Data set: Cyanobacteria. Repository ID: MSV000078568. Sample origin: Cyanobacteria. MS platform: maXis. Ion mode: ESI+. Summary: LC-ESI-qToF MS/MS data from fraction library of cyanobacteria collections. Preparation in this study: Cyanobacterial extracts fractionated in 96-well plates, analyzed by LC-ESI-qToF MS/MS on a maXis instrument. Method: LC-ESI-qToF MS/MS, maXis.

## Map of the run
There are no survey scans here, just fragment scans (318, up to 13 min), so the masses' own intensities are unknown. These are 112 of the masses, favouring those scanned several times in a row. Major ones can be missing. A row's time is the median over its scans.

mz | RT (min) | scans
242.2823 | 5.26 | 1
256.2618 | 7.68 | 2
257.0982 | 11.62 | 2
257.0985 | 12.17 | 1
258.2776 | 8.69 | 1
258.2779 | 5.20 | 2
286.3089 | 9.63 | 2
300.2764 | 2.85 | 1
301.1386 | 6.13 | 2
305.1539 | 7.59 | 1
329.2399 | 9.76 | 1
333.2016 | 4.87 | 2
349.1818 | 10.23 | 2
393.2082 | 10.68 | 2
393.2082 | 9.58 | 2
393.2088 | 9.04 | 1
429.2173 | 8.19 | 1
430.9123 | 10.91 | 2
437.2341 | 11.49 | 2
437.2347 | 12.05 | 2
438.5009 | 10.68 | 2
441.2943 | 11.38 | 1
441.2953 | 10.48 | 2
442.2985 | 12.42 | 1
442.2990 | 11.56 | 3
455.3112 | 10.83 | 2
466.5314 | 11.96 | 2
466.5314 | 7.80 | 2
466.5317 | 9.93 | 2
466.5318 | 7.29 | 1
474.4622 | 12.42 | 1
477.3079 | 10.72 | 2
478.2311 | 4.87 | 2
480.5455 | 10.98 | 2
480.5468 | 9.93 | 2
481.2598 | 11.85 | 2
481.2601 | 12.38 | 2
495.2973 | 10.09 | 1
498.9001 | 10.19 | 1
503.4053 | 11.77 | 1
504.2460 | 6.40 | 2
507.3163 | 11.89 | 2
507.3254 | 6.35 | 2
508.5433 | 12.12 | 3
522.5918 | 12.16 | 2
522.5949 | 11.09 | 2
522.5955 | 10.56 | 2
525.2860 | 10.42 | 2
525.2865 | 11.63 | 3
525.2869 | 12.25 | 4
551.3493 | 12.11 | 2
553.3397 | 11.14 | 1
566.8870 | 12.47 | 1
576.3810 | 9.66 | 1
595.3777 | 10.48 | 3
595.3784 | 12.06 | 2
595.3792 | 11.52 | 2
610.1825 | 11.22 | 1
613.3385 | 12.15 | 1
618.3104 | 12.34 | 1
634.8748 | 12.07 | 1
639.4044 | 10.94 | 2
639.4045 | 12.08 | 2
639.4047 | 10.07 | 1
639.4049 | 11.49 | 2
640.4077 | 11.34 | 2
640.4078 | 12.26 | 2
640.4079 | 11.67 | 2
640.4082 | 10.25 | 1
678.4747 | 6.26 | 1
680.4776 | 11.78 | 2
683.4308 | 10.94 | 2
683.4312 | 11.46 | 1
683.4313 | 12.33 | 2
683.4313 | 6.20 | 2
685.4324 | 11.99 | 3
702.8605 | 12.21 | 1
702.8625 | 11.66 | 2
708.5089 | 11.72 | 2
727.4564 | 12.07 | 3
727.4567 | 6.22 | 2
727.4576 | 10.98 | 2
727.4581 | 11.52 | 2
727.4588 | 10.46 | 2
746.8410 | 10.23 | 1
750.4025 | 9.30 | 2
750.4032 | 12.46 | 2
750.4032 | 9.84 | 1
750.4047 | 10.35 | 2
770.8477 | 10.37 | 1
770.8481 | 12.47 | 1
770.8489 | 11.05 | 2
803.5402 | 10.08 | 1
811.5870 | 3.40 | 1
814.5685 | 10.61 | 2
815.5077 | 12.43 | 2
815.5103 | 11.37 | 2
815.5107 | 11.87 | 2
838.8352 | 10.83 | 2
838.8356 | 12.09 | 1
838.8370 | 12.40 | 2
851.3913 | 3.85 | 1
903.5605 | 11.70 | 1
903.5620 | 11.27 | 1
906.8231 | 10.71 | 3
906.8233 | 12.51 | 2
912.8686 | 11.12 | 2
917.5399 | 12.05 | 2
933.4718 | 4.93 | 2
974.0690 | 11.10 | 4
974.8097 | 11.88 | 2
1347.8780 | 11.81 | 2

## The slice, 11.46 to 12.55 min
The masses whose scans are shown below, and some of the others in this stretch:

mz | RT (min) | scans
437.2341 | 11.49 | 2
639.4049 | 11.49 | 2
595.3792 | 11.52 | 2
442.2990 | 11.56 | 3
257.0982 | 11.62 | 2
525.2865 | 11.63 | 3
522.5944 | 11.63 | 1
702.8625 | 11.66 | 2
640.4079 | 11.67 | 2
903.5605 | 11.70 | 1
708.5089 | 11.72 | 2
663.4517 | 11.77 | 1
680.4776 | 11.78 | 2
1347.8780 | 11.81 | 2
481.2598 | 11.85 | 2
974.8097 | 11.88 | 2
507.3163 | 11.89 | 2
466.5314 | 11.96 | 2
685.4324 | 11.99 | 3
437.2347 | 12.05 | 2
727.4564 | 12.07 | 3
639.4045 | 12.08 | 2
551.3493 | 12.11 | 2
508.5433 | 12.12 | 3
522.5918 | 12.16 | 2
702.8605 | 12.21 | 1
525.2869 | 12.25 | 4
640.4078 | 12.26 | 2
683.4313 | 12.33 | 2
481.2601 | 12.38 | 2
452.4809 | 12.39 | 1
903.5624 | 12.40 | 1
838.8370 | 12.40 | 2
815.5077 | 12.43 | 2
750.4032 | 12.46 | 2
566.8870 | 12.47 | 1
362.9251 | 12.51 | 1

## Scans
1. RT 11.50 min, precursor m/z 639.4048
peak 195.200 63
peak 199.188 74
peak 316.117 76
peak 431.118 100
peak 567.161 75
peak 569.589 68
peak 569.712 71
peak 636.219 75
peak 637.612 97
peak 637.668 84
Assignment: Ion formula probably C33H60NaO10+. A better scan would help confirm this.

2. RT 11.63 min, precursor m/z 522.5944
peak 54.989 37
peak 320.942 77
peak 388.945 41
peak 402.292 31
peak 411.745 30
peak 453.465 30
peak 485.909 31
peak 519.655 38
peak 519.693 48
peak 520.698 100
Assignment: Ion formula probably C36H76N+. A better scan would help confirm this.

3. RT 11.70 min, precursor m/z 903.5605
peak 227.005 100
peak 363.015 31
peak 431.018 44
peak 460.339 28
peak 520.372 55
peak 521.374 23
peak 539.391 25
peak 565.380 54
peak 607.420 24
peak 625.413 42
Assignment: C55H75N4O7+; most likely C55H74N4O7 as [M+H]+. No structure assigned. A better scan would help confirm this. (p = 0.73).
Chance of each structure for C55H74N4O7 [M+H]+: C=Cc1c(C)c2cc3nc(c4c5nc(cc6[nH]c(cc1[nH]2)c(C)c6CC)C(C)=C5C(=O)OC4(O)C(=O)OC)C(CCC(=O)OCC=C(C)CCCC(C)CCCC(C)CCCC(C)C)C3C 0.09; CCC1=C(C)C2=NC1=CC1=C(C)C3=C(O)C(O)(C(=O)OC)C(=C4NC(=CC5=NC(=C2)C(C(C)=O)=C5C)C(C)C4CCC(=O)OCC=C(C)CCCC(C)CCCC(C)CCCC(C)C)C3=N1 0.03; not listed 0.88

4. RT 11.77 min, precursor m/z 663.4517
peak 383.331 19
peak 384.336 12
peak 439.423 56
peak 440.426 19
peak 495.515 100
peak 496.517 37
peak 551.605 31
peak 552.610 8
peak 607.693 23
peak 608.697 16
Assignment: Ion formula C42H64O4P+; adduct and structure open. A better scan would help confirm this. Some main peaks are unassigned, so the spectrum may be mixed.

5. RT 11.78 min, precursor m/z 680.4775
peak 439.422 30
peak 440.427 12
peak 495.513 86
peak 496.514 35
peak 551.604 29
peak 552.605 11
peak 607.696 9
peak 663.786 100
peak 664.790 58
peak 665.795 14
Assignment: Ion formula probably C42H67NO4P+. A better scan would help confirm this. Some main peaks are unassigned, so the spectrum may be mixed.

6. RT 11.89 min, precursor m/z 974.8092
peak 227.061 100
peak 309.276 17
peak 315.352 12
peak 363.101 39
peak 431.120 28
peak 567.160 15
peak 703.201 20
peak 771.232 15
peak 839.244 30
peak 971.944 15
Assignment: Ion formula probably C63H108NO6+. A better scan would help confirm this. Some main peaks are unassigned, so the spectrum may be mixed.

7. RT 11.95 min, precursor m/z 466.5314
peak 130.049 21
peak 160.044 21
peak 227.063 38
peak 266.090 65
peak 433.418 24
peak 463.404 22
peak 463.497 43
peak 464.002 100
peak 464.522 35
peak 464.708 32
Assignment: Ion formula probably C32H68N+. A better scan would help confirm this.

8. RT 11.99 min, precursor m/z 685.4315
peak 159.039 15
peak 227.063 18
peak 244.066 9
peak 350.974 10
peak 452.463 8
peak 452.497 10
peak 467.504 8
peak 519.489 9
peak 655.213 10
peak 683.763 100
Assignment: Ion formula probably C42H63NaO4P+. Another ion of the same compound would help confirm this.

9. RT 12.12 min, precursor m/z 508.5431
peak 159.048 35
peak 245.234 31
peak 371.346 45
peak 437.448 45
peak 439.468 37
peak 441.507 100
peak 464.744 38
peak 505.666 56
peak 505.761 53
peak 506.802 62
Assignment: Ion formula probably C34H70NO+. A better scan would help confirm this.

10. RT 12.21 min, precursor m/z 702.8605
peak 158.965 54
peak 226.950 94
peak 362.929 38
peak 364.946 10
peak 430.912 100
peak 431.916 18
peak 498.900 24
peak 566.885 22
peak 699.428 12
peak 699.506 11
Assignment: Reads as salt cluster ion. (p = 0.91)

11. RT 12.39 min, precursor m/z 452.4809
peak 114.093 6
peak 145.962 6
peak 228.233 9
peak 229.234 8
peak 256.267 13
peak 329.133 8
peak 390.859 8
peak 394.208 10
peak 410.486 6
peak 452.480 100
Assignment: Ion formula probably C30H62NO+. A better scan would help confirm this.

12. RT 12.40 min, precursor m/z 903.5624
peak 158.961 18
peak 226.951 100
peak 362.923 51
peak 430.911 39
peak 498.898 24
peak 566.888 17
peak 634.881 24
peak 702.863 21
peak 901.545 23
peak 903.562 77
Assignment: Ion formula probably C55H75N4O7+. A better scan would help confirm this. Some main peaks are unassigned, so the spectrum may be mixed.

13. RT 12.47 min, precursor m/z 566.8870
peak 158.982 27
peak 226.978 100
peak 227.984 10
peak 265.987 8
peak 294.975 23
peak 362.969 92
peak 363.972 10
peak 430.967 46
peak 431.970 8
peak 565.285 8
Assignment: Reads as salt cluster ion. (p = 0.80)

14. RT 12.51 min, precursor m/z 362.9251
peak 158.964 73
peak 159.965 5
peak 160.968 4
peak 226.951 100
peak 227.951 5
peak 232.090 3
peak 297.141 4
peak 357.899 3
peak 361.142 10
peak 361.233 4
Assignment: Reads as salt cluster ion. (p = 0.80)

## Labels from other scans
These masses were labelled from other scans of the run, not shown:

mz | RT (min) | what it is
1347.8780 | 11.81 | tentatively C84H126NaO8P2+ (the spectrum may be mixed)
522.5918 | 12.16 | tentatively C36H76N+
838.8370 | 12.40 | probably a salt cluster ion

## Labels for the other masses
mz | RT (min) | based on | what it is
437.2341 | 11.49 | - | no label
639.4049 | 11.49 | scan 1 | tentatively C33H60NaO10+, in a PEG-type series, so probably a contaminant
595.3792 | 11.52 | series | likely an ethoxylated polymer, one of a series 44.026 Da apart in neutral mass
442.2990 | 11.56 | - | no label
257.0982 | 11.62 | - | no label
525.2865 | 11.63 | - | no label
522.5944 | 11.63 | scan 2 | tentatively C36H76N+
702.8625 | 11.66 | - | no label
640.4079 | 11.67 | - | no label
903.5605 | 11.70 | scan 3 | probably C55H74N4O7 [M+H]+
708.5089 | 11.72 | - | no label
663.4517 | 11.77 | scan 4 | probably C42H64O4P+ (the spectrum may be mixed)
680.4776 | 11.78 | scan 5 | tentatively C42H67NO4P+ (the spectrum may be mixed)
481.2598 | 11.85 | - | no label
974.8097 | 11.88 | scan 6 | tentatively C63H108NO6+ (the spectrum may be mixed)
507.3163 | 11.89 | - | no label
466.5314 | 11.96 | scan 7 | tentatively C32H68N+
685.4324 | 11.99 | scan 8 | tentatively C42H63NaO4P+
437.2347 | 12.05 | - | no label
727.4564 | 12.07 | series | likely an ethoxylated polymer, one of a series 44.026 Da apart in neutral mass
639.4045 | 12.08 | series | likely an ethoxylated polymer, one of a series 44.026 Da apart in neutral mass
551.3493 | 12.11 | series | likely an ethoxylated polymer, one of a series 44.026 Da apart in neutral mass
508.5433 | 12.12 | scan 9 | tentatively C34H70NO+
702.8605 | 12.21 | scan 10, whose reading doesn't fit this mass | no label
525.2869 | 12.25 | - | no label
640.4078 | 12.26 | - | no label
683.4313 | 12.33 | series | likely an ethoxylated polymer, one of a series 44.026 Da apart in neutral mass
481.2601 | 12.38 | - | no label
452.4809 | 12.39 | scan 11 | tentatively C30H62NO+
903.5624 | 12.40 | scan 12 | tentatively C55H75N4O7+ (the spectrum may be mixed)
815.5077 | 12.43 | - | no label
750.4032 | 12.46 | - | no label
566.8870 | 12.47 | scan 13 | probably a salt cluster ion
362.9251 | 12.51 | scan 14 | probably a salt cluster ion